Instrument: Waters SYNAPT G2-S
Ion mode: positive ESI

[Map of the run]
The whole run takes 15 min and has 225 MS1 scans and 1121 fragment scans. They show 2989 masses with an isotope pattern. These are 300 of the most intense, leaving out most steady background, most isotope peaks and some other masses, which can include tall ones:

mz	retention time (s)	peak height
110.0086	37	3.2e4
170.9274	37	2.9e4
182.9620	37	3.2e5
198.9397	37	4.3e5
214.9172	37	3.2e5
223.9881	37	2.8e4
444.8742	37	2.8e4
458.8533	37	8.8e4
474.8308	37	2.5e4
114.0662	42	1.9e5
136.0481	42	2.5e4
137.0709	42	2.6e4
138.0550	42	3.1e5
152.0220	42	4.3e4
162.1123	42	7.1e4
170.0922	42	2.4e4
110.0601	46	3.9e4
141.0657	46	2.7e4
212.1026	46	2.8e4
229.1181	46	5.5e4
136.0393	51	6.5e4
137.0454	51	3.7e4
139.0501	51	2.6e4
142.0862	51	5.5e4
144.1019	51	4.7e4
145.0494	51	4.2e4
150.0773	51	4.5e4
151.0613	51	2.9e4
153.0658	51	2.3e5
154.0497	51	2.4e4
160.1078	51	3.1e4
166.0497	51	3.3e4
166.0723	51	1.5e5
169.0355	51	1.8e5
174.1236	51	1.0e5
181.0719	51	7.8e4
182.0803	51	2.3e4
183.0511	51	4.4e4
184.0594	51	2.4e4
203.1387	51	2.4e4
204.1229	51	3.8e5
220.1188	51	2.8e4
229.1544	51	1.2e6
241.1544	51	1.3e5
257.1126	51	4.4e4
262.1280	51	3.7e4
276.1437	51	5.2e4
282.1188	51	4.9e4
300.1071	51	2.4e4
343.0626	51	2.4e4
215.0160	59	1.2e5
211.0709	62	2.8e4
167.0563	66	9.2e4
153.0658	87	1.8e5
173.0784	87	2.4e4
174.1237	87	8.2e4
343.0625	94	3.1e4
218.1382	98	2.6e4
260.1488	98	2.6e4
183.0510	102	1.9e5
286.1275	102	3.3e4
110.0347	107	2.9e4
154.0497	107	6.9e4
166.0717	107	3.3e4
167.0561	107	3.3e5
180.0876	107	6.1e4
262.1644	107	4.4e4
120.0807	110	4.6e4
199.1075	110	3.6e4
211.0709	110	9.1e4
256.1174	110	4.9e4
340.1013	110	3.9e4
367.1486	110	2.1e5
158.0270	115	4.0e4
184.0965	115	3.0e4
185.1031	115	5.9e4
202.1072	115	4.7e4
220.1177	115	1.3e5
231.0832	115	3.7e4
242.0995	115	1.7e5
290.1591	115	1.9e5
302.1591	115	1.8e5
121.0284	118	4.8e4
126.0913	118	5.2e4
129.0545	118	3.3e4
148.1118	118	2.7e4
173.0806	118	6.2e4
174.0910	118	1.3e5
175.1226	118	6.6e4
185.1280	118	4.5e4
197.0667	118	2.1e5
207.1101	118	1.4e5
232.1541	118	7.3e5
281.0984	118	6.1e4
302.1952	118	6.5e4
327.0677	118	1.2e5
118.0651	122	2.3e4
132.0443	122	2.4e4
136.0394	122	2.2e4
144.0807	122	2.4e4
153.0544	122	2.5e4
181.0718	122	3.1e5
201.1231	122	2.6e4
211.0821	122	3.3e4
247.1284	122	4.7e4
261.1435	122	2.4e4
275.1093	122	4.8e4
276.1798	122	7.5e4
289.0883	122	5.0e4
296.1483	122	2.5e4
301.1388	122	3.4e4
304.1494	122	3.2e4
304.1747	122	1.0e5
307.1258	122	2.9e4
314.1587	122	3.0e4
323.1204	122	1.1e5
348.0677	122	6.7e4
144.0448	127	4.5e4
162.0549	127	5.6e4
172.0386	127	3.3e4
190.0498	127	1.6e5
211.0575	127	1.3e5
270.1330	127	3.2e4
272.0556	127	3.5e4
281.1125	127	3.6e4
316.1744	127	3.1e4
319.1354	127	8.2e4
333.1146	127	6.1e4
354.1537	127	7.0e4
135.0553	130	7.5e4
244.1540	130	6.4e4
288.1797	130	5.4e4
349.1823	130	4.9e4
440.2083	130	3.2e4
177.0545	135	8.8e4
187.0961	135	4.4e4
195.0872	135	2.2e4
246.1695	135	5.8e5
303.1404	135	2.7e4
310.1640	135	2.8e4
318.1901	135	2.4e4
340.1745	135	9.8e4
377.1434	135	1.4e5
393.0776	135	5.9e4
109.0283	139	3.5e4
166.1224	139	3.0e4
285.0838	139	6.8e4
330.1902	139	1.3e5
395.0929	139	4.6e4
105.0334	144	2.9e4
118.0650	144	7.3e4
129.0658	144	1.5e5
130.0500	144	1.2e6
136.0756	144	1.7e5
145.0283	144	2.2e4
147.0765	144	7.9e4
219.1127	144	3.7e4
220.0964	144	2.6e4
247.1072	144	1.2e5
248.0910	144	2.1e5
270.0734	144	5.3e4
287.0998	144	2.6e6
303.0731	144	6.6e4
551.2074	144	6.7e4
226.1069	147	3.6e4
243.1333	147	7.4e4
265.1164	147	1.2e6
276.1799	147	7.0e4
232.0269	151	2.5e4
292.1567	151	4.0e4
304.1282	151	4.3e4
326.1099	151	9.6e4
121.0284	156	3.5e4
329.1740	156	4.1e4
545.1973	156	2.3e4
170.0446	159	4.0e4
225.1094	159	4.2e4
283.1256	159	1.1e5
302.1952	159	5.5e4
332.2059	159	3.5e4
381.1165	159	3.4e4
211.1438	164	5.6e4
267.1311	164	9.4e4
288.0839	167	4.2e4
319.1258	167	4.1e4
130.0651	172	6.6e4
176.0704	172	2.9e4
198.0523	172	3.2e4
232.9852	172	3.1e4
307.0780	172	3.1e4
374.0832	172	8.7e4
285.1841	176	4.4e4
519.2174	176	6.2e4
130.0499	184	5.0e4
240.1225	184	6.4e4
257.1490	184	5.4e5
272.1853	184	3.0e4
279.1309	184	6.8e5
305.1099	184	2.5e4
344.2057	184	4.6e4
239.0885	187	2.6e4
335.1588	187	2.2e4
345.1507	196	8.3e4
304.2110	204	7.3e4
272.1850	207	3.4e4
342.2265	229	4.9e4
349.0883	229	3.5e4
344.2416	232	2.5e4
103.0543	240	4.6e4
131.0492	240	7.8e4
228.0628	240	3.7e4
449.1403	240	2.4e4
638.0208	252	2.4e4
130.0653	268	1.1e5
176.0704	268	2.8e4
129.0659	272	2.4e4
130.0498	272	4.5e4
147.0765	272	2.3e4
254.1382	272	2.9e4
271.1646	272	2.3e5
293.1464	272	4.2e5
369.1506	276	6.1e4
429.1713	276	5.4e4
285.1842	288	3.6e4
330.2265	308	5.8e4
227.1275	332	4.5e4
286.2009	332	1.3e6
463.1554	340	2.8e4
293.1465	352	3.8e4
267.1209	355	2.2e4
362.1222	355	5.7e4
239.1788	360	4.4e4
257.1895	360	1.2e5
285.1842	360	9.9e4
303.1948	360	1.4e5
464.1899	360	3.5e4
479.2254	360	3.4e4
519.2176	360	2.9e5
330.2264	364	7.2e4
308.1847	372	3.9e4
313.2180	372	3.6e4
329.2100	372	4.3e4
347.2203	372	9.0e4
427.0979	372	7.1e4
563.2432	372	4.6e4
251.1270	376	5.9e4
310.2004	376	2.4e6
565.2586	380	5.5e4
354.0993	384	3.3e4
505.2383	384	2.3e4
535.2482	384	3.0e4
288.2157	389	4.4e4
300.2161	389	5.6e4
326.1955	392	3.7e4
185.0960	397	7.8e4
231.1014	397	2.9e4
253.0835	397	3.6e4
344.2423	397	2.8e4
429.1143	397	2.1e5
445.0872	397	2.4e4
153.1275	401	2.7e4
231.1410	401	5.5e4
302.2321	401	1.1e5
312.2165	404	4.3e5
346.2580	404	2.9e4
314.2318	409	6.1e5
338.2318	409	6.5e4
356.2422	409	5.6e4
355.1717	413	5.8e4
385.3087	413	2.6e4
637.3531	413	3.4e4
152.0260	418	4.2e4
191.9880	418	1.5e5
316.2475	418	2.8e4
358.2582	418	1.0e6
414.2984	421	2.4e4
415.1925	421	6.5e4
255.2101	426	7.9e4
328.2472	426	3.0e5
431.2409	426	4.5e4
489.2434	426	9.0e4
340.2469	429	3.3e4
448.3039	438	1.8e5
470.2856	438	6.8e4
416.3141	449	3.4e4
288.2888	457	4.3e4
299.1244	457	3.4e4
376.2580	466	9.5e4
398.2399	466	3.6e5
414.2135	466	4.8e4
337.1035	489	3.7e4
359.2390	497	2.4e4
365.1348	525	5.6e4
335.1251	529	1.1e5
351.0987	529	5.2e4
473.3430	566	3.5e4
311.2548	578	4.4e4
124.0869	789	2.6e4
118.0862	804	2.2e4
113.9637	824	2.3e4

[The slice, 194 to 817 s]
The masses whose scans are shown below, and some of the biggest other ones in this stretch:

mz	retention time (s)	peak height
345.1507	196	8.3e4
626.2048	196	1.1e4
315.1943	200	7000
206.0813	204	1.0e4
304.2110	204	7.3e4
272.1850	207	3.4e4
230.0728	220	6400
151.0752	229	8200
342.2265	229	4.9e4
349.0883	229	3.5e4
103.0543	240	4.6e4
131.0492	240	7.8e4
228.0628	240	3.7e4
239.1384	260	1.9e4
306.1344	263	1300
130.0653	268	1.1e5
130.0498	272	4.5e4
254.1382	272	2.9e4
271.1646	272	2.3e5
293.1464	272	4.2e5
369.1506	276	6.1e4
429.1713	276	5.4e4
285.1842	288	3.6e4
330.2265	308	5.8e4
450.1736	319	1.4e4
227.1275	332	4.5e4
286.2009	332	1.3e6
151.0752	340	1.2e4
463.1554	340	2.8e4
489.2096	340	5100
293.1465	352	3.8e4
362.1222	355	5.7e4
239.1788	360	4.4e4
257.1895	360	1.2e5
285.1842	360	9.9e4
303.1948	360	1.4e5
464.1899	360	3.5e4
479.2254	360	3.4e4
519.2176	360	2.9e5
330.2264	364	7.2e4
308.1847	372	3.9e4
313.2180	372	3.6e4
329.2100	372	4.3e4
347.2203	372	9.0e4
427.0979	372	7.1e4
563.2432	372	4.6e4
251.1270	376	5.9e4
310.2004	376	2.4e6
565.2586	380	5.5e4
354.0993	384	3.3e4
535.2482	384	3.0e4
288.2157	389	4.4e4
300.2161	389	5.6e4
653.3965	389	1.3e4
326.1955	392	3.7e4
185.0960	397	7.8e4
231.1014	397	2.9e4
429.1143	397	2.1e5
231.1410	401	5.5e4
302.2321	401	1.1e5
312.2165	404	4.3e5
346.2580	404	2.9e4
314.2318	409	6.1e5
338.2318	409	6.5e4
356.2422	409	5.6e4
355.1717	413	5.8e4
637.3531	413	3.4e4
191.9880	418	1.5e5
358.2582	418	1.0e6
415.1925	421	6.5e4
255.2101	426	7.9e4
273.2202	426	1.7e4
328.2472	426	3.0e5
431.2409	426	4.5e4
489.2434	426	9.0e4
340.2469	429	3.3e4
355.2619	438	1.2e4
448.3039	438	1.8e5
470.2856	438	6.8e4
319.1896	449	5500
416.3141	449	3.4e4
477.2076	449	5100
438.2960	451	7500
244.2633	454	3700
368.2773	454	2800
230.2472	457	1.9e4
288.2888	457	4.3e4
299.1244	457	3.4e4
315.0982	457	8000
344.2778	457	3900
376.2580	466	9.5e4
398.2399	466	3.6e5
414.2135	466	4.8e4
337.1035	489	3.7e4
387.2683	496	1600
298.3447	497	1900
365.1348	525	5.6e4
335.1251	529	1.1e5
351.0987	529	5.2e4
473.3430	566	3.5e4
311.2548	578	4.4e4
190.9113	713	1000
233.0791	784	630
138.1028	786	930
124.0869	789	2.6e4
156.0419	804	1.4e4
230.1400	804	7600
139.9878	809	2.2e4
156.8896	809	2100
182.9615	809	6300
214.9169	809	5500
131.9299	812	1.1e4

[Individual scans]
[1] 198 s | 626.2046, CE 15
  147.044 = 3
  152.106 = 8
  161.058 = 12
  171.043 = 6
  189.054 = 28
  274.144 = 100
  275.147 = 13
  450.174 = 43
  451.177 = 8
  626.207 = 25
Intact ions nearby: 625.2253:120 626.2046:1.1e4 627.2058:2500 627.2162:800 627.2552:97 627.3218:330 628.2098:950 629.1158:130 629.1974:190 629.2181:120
C28H36NO15+; most likely C28H35NO15 as [M+H]+. No structure assigned. Confidence 0.93.
Fragment ions: 626.207 C28H36NO15+ (precursor); 450.174 C22H28NO9+; 274.144 C16H20NO3+; 189.054 C11H9O3+; 171.043 C11H7O2+; 152.106 C9H14NO+

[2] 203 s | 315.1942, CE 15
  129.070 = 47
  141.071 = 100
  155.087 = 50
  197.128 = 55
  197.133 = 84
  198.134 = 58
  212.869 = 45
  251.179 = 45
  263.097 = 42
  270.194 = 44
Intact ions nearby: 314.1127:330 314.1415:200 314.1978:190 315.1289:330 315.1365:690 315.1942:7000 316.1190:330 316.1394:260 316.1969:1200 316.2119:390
Mass differences fit CH2O2 + H2O to 251.179. Fragments with one fitting formula: 141.071 C11H9+, 129.070 C10H9+. Formula: undetermined. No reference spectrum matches.

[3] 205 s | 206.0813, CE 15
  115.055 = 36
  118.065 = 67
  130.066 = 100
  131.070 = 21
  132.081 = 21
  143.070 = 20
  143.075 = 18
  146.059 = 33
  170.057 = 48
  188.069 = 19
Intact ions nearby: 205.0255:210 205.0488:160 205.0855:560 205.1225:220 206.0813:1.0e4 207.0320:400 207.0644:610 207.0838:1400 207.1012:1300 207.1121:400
Composition C11H12NO3+; not identified further. Confidence 0.99.
Fragment ions: 146.059 C9H8NO+ loss of C2H4O2; 132.081 C9H10N+ loss of C2H2O3; 130.066 C9H8N+ loss of C2H4O3; 118.065 C8H8N+ loss of C3H4O3; 115.055 C9H7+ loss of C2H5NO3
Ranked candidates for C11H11NO3 [M+H]+: Indolelactic acid, O=C(O)C(O)Cc1c[nH]c2ccccc12 (0.34); other (0.66)

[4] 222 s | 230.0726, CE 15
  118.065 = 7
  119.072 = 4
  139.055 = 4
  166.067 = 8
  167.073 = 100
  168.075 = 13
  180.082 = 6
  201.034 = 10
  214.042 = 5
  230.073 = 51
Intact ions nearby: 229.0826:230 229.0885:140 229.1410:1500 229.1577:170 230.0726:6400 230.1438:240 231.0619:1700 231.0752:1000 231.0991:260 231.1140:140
Composition C14H13ClN+; not identified further. Confidence 1.00.
Fragment ions: 230.073 C14H13ClN+ (precursor); 214.042 C13H9ClN+ loss of CH4; 180.082 C13H10N+ loss of CH3Cl; 139.055 C11H7+ loss of C3H6ClN; 118.065 C8H8N+
Ranked candidates for C14H14ClNO [M+H-H2O]+: 3-(4-chlorophenyl)-3-pyridin-2-ylpropan-1-ol, OCCC(c1ccc(Cl)cc1)c1ccccn1 (0.19); other (0.81)

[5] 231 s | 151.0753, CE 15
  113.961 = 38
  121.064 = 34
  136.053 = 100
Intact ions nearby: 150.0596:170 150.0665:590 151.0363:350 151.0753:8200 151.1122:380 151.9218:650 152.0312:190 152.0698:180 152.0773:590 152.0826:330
Composition C9H11O2+; not identified further. Confidence 0.97.
Fragment ions: 121.064 C8H9O+ loss of CH2O
Ranked candidates for C9H10O2 [M+H]+: 3-ethyl-4-methoxy-7-oxabicyclo[4.1.0]hepta-1(6),2,4-triene, CCc1cc2c(cc1OC)O2 (0.07); 7,7-dimethoxybicyclo[2.2.1]hepta-1,3,5-triene, COC1(OC)C2=CC=C1C=C2 (0.03); other (0.90)

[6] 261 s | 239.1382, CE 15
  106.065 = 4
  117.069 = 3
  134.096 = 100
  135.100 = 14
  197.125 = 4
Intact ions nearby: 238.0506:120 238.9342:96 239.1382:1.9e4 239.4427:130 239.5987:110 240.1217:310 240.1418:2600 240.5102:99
C12H19N2O3+; most likely C12H18N2O3 as [M+H]+. No structure assigned. Confidence 0.95.
Fragment ions: 134.096 C9H12N+; 106.065 C7H8N+
Ranked candidates for C12H18N2O3 [M+H]+: CC(=O)NC(CCCCn1cccc1)C(=O)O (in silico) (0.21); other (0.79)

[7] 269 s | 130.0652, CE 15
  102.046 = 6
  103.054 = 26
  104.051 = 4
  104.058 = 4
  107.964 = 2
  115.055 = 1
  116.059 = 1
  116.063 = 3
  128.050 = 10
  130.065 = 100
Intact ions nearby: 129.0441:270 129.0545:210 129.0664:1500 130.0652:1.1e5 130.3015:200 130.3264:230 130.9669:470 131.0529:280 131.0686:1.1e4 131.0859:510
Composition C9H8N+; not identified further. Confidence 1.00.
Fragment ions: 130.065 C9H8N+ (precursor); 103.054 C8H7+ loss of HCN

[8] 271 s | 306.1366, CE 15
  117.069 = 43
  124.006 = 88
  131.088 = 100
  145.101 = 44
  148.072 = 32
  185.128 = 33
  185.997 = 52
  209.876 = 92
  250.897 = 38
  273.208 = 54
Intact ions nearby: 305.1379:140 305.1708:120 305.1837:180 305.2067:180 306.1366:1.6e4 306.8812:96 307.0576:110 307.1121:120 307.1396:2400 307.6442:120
Fragments with one fitting formula: 145.101 C11H13+. Formula: undetermined. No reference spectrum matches.

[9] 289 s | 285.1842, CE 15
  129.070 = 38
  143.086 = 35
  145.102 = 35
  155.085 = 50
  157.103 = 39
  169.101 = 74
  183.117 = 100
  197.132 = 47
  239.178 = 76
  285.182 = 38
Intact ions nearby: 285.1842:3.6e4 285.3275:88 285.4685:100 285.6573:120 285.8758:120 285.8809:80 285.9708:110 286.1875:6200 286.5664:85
Composition C19H25O2+; not identified further. Confidence 1.00.
Fragment ions: 285.182 C19H25O2+ (precursor); 239.178 C18H23+ loss of CH2O2; 197.132 C15H17+ loss of C4H8O2; 183.117 C14H15+; 169.101 C13H13+; 157.103 C12H13+; 155.085 C12H11+; 145.102 C11H13+; 143.086 C11H11+; 129.070 C10H9+

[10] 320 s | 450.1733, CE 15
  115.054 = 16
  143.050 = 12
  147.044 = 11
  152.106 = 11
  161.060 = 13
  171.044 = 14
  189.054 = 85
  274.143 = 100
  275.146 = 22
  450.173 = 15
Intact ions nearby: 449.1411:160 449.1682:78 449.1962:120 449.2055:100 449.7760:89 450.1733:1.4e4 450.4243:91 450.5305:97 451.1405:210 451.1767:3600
C22H28NO9+; most likely C22H27NO9 as [M+H]+. No structure assigned. Confidence 0.98.
Fragment ions: 450.173 C22H28NO9+ (precursor); 274.143 C16H20NO3+; 189.054 C11H9O3+; 171.044 C11H7O2+; 161.060 C10H9O2+; 147.044 C9H7O2+; 143.050 C10H7O+; 115.054 C9H7+
Ranked candidates for C22H27NO9 [M+H]+: O=C(O)C1OC(Oc2cc(C=CC=CC(=O)N3CCCCC3)ccc2O)C(O)C(O)C1O (0.17); O=C(O)C1OC(Oc2ccc(C=CC=CC(=O)N3CCCCC3)cc2O)C(O)C(O)C1O (in silico) (0.06); other (0.77)

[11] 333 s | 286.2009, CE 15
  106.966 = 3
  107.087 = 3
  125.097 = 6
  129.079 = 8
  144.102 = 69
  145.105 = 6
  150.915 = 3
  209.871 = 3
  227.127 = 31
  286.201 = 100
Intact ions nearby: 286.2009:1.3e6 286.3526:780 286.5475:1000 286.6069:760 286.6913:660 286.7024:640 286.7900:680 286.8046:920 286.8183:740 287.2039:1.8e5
Composition C15H28NO4+; not identified further. Confidence 0.99.
Fragment ions: 286.201 C15H28NO4+ (precursor); 227.127 C12H19O4+ loss of C3H9N; 144.102 C7H14NO2+; 125.097 C8H13O+; 107.087 C8H11+

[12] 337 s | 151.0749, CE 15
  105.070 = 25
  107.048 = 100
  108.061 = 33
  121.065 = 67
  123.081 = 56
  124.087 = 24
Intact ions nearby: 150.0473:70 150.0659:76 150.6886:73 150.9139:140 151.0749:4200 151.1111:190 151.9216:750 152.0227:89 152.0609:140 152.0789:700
C9H11O2+; most likely C9H10O2 as [M+H]+. No structure assigned. Confidence 0.91.
Fragment ions: 123.081 C8H11O+ loss of CO; 121.065 C8H9O+ loss of CH2O; 107.048 C7H7O+ loss of C2H4O; 105.070 C8H9+ loss of CH2O2
Ranked candidates for C9H10O2 [M+H]+: 3,5-Dimethyl-4-hydroxybenzaldehyde, Cc1cc(C=O)cc(C)c1O (0.23); 4-hydroxy-2,6-dimethylbenzaldehyde, Cc1cc(O)cc(C)c1C=O (0.04); other (0.73)

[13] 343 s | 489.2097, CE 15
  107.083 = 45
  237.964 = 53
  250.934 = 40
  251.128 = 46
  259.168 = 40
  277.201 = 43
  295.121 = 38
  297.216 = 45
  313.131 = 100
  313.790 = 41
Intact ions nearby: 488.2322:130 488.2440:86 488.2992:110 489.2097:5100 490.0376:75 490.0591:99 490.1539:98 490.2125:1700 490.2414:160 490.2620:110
Formula: undetermined. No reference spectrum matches.

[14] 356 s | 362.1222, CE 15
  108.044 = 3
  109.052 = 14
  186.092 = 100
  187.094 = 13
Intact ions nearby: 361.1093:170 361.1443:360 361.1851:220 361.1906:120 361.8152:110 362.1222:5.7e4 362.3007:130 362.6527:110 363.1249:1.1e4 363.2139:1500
C18H20NO7+; most likely C18H19NO7 as [M+H]+. No structure assigned. Confidence 0.98.
Fragment ions: 186.092 C12H12NO+
Ranked candidates for C18H19NO7 [M+H]+: O=C(O)C1OC(Oc2ccc(Nc3ccccc3)cc2)C(O)C(O)C1O (in silico) (0.19); other (0.81)

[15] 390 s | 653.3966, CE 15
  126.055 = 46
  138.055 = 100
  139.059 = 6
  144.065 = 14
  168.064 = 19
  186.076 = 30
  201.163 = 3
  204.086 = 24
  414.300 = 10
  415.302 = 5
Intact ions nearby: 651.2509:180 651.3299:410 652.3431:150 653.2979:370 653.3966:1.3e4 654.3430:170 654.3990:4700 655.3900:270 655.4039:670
C34H57N2O10+; most likely C34H56N2O10 as [M+H]+. No structure assigned. Confidence 0.95.
Fragment ions: 414.300 C26H40NO3+; 204.086 C8H14NO5+; 186.076 C8H12NO4+; 144.065 C6H10NO3+; 138.055 C7H8NO2+; 126.055 C6H8NO2+

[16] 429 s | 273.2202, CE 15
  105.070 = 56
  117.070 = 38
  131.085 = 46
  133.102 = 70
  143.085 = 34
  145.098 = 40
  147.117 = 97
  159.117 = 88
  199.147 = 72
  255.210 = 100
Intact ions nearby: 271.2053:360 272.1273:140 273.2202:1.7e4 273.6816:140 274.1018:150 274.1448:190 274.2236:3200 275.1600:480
Composition C19H29O+; not identified further. Confidence 1.00.
Fragment ions: 255.210 C19H27+ loss of H2O; 199.147 C15H19+ loss of C4H10O; 159.117 C12H15+; 147.117 C11H15+; 143.085 C11H11+; 133.102 C10H13+; 131.085 C10H11+; 117.070 C9H9+; 105.070 C8H9+

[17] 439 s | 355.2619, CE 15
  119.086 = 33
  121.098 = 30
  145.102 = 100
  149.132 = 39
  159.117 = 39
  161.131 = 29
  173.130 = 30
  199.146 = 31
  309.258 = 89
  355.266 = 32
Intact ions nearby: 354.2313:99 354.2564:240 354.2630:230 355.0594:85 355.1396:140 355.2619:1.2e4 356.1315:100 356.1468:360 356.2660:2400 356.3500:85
Composition C24H35O2+; not identified further. Confidence 0.93.
Fragment ions: 355.266 C24H35O2+ (precursor); 309.258 C23H33+ loss of CH2O2; 159.117 C12H15+; 149.132 C11H17+; 145.102 C11H13+; 119.086 C9H11+
Ranked candidates: 12-Ketolithocholic acid, CC(CCC(=O)O)C1CCC2C3CCC4CC(O)CCC4(C)C3CC(=O)C12C as [M+H-2H2O]+ (0.09); C=CC=C1CCC2C3CC=C4CC(OC(C)=O)CCC4(C)C3CCC12C as [M+H]+ (0.04); other (0.87)

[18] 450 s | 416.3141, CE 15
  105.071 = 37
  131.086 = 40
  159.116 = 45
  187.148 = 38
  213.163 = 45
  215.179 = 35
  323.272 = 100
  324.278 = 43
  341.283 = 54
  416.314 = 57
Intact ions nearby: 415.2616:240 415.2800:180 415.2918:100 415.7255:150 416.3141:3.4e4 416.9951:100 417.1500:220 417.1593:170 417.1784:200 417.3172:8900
[M+H-H2O]+ of C26H43NO4; probably Glycolithocholic acid, CC(CCC(=O)NCC(=O)O)C1CCC2C3CCC4CC(O)CCC4(C)C3CCC12C or a near isomer. Confidence 0.78. Likely class: Steroids and steroid derivatives.
Fragment ions: 416.314 C26H42NO3+ (precursor); 341.283 C24H37O+ loss of C2H5NO2; 323.272 C24H35+ loss of C2H7NO3; 215.179 C16H23+; 213.163 C16H21+; 187.148 C14H19+; 159.116 C12H15+; 131.086 C10H11+; 105.071 C8H9+
Ranked candidates for C26H43NO4 [M+H-H2O]+: Glycolithocholic acid, CC(CCC(=O)NCC(=O)O)C1CCC2C3CCC4CC(O)CCC4(C)C3CCC12C (0.21); other (0.79)

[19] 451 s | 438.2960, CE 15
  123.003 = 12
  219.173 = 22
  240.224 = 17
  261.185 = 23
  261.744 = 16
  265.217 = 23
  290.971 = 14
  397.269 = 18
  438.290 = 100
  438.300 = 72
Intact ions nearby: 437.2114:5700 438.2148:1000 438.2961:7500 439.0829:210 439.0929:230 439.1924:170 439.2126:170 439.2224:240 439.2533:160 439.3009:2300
Composition C26H41NNaO3+; not identified further. This ion alone may not settle the call.

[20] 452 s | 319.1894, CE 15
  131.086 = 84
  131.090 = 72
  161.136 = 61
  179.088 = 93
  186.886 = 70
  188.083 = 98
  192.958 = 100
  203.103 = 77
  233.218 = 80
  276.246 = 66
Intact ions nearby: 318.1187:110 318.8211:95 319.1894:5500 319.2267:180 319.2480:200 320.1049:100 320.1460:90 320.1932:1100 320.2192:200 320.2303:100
Ion formula probably C19H27O4+. This scan alone may not settle the call. Some main peaks are unassigned, so the spectrum may be mixed.

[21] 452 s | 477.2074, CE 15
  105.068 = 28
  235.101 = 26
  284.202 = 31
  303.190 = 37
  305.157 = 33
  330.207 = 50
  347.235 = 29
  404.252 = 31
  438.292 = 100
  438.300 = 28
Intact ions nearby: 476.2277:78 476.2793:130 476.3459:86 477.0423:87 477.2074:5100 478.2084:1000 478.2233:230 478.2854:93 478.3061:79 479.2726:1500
Formula: undetermined. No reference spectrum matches.

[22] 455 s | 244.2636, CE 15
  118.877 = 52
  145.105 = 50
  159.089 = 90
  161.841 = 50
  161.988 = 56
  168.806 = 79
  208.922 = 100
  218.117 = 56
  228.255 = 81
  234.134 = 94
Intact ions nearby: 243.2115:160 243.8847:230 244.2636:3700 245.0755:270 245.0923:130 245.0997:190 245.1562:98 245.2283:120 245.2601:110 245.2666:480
Ion formula probably C15H34NO+. Some main peaks are unassigned, so the spectrum may be mixed.

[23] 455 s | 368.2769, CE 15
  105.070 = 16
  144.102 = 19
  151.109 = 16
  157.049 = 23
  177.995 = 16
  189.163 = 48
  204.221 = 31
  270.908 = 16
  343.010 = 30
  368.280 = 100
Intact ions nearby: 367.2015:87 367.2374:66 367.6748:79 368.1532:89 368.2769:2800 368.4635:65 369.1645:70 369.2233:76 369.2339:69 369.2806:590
Ion formula probably C21H38NO4+. This scan alone may not settle the call. Some main peaks are unassigned, so the spectrum may be mixed.

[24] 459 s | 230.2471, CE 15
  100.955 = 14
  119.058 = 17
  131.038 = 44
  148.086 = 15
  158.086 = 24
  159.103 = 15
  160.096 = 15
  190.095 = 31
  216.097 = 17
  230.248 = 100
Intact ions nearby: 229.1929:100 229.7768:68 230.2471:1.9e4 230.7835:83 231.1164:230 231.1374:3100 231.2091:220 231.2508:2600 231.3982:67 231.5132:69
Ion formula probably C14H32NO+. This scan alone may not settle the call. Some main peaks are unassigned, so the spectrum may be mixed.

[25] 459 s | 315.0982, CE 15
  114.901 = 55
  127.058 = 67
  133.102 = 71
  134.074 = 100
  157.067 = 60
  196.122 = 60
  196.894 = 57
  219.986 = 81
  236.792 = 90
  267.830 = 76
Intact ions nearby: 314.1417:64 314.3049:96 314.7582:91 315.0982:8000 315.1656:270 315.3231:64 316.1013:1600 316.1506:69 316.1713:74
Ion formula probably C16H20KO4+. This ion alone may not settle the call. Some main peaks are unassigned, so the spectrum may be mixed.

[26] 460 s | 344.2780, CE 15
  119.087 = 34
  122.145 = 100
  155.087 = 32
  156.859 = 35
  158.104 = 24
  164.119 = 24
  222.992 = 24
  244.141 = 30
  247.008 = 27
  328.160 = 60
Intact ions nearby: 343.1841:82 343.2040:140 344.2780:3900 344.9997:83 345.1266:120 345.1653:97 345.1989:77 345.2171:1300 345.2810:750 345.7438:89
Ion formula probably C19H38NO4+. This scan alone may not settle the call. Some main peaks are unassigned, so the spectrum may be mixed.

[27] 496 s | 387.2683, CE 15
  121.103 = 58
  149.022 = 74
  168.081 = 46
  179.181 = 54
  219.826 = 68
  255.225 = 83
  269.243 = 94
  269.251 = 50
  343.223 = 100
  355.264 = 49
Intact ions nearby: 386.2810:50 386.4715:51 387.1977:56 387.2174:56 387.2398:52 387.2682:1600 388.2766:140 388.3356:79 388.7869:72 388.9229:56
Mass differences fit C5H8O4 to 255.225. Fragments with one fitting formula: 121.103 C9H13+. Formula: undetermined. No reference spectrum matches.

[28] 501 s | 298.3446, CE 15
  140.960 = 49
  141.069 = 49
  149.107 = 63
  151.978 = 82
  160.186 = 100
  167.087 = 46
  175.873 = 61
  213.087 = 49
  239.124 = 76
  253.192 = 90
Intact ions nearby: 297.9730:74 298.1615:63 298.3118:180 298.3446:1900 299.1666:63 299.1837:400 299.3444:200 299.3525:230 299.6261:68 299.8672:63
Ion formula probably C20H44N+. This scan alone may not settle the call. Some main peaks are unassigned, so the spectrum may be mixed.

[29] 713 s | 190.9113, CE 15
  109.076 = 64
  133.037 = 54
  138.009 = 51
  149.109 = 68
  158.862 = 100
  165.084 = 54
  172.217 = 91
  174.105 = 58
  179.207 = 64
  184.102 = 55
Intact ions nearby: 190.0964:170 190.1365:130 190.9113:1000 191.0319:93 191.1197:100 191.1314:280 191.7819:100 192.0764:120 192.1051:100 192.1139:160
Formula: undetermined. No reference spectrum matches. The spectrum may be mixed.

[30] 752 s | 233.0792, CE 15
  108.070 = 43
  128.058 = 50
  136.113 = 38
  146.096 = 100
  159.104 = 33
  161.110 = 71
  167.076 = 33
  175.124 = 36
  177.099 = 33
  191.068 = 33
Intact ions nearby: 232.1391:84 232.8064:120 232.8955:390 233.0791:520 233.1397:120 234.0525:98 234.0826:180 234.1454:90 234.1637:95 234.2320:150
Mass differences fit C2H2O to 191.068. Formula: undetermined. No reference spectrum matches. The spectrum may be mixed.

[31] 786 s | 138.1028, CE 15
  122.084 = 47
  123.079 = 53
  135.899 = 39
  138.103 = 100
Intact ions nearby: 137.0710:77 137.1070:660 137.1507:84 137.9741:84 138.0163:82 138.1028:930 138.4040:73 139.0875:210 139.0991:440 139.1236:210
C7H12N3+; most likely C7H11N3 as [M+H]+. No structure assigned. Confidence 0.91.
Ranked candidates for C7H11N3 [M+H]+: 2,4,6-triaminotoluene, Cc1c(N)cc(N)cc1N (0.40); 4,4-dimethyl-1,3-diazacyclohepta-2,5,6-trien-1-amine, CC1(C)C=C=CN(N)C=N1 (0.04); other (0.56)

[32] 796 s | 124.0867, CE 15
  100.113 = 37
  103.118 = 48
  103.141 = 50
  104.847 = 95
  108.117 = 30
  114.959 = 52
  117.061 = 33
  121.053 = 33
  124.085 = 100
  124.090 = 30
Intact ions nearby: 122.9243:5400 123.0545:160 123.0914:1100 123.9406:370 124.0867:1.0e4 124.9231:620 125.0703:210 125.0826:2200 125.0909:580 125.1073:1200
Ion formula probably C6H10N3+. Possibly formed in the source. Some main peaks are unassigned, so the spectrum may be mixed.

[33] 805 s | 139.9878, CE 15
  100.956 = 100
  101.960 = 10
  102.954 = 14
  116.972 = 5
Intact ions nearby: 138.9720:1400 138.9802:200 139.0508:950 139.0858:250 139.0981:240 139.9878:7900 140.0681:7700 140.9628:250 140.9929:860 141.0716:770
Likely inorganic or metal-containing ion. Confidence 0.80. The spectrum may be mixed.

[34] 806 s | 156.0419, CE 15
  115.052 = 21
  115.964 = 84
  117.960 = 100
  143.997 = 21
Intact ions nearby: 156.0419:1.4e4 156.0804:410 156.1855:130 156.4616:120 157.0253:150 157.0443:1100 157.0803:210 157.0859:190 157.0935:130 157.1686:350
Ion formula probably C5H11KNO2+. This ion alone may not settle the call. Some main peaks are unassigned, so the spectrum may be mixed.

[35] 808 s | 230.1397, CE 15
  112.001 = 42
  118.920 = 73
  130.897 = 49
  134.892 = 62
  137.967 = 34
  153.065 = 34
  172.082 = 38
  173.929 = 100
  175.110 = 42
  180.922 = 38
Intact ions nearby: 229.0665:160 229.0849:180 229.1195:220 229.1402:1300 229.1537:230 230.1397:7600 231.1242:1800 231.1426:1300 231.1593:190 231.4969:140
Ion formula probably C12H16N5+. This ion alone may not settle the call. Some main peaks are unassigned, so the spectrum may be mixed.

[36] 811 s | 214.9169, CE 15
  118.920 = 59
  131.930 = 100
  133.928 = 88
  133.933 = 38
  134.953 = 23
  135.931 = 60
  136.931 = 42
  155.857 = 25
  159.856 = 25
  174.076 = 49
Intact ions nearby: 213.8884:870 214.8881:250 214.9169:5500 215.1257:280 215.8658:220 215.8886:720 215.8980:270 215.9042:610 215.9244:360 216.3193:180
Likely inorganic or metal-containing ion. This scan alone may not settle the call. Confidence 0.78.

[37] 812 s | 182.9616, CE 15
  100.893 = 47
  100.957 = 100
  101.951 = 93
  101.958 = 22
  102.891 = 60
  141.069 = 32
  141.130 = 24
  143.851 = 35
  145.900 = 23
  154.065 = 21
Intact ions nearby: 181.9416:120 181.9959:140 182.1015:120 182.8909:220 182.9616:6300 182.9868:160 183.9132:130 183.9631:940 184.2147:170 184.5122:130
Likely inorganic or metal-containing ion. This scan alone may not settle the call. Confidence 0.78.

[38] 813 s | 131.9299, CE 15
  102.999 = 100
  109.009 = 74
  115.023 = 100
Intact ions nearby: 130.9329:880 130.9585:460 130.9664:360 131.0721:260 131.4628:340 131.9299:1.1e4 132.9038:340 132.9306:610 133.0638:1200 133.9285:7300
Likely inorganic or metal-containing ion. This scan alone may not settle the call. Confidence 0.78.

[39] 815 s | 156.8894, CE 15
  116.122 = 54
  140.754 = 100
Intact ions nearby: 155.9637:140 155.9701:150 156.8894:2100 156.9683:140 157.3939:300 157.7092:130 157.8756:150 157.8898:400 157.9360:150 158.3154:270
Likely inorganic or metal-containing ion. This scan alone may not settle the call. Confidence 0.78.

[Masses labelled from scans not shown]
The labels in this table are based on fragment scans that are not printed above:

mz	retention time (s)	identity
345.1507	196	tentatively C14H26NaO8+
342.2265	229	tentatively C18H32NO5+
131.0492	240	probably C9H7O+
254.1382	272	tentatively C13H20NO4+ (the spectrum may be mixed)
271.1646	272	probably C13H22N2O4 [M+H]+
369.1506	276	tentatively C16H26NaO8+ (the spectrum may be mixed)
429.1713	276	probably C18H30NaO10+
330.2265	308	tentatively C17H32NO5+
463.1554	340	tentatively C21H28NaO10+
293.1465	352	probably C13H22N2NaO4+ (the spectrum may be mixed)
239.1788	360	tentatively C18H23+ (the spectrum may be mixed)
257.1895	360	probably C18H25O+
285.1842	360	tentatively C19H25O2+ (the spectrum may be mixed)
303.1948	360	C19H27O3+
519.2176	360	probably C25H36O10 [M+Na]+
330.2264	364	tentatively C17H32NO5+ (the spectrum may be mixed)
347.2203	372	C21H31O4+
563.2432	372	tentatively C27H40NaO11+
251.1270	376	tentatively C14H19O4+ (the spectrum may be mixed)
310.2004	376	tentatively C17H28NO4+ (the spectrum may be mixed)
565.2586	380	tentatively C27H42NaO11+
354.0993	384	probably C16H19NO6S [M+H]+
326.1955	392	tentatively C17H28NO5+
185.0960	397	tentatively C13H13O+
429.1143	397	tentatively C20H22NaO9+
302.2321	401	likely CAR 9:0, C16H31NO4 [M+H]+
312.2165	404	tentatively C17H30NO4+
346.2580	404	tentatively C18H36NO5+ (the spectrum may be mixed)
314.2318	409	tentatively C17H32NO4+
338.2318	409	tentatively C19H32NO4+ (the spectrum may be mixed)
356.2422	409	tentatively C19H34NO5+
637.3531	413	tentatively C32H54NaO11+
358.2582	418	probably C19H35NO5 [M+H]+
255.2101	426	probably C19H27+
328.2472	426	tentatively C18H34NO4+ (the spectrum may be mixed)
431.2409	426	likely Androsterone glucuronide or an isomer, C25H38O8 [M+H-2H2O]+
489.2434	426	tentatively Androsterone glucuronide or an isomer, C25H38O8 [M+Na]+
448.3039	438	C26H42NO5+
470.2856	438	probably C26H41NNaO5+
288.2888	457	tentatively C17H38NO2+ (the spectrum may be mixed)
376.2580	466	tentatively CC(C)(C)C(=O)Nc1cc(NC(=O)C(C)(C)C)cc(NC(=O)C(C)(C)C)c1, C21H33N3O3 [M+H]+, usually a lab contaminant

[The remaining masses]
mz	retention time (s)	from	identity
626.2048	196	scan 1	probably C28H35NO15 [M+H]+
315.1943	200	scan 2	unknown
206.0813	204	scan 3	C11H12NO3+
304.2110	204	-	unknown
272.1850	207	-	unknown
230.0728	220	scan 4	C14H13ClN+
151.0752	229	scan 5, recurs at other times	C9H11O2+ (perhaps background, or a peak's tail)
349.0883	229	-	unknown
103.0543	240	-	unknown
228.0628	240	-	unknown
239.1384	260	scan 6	probably C12H18N2O3 [M+H]+
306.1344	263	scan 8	unknown
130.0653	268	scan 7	C9H8N+
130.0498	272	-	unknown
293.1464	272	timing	probably [M+Na]+ of the molecule that gives 271.1646 (C13H22N2O4)
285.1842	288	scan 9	C19H25O2+
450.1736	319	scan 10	probably C22H27NO9 [M+H]+
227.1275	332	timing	probably an in-source fragment of the molecule that gives 286.2009 (C15H28NO4+)
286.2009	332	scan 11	C15H28NO4+
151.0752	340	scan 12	probably C9H10O2 [M+H]+
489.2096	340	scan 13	unknown
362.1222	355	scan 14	probably C18H19NO7 [M+H]+
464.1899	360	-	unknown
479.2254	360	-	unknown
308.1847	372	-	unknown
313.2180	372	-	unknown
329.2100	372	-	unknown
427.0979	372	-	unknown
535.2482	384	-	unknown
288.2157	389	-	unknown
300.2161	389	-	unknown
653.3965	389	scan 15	probably C34H56N2O10 [M+H]+
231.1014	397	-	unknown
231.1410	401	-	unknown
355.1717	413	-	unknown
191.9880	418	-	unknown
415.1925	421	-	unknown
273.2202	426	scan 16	C19H29O+
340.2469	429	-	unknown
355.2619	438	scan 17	C24H35O2+
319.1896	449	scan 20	tentatively C19H27O4+ (the spectrum may be mixed)
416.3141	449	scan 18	likely Glycolithocholic acid or an isomer, C26H43NO4 [M+H-H2O]+
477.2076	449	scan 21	unknown
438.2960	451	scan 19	probably C26H41NNaO3+
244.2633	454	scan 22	tentatively C15H34NO+ (the spectrum may be mixed)
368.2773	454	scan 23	tentatively C21H38NO4+ (the spectrum may be mixed)
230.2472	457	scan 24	tentatively C14H32NO+ (the spectrum may be mixed)
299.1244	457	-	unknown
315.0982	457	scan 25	tentatively C16H20KO4+ (the spectrum may be mixed)
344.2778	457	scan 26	tentatively C19H38NO4+ (the spectrum may be mixed)
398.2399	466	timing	probably [M+Na]+ of the molecule that gives 376.2580 (C21H33N3O3), usually a lab contaminant
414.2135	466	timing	probably [M+K]+ of the molecule that gives 376.2580 (C21H33N3O3), usually a lab contaminant
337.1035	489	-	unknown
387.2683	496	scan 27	unknown
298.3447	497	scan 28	tentatively C20H44N+ (the spectrum may be mixed)
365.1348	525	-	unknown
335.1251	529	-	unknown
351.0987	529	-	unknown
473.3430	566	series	likely a PEG-type polymer or detergent, one of a series with steps of C2H4O
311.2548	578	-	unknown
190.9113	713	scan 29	unknown
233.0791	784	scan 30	unknown
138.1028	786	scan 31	probably C7H11N3 [M+H]+
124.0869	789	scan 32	tentatively C6H10N3+ (the spectrum may be mixed)
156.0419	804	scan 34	tentatively C5H11KNO2+ (the spectrum may be mixed)
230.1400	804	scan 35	tentatively C12H16N5+ (the spectrum may be mixed)
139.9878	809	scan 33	probably an inorganic or metal-containing ion
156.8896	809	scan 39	probably an inorganic or metal-containing ion
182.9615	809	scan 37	probably an inorganic or metal-containing ion
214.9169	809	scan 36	probably an inorganic or metal-containing ion
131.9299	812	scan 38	probably an inorganic or metal-containing ion

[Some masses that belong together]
- At 272 s, 2 masses probably come from one molecule, C13H22N2O4: 271.1646 [M+H]+ and 293.1464 [M+Na]+.
- At 466 s, 3 masses probably come from one molecule, tentatively CC(C)(C)C(=O)Nc1cc(NC(=O)C(C)(C)C)cc(NC(=O)C(C)(C)C)c1 (C21H33N3O3), usually a lab contaminant: 376.2580 [M+H]+, 398.2399 [M+Na]+ and 414.2135 [M+K]+.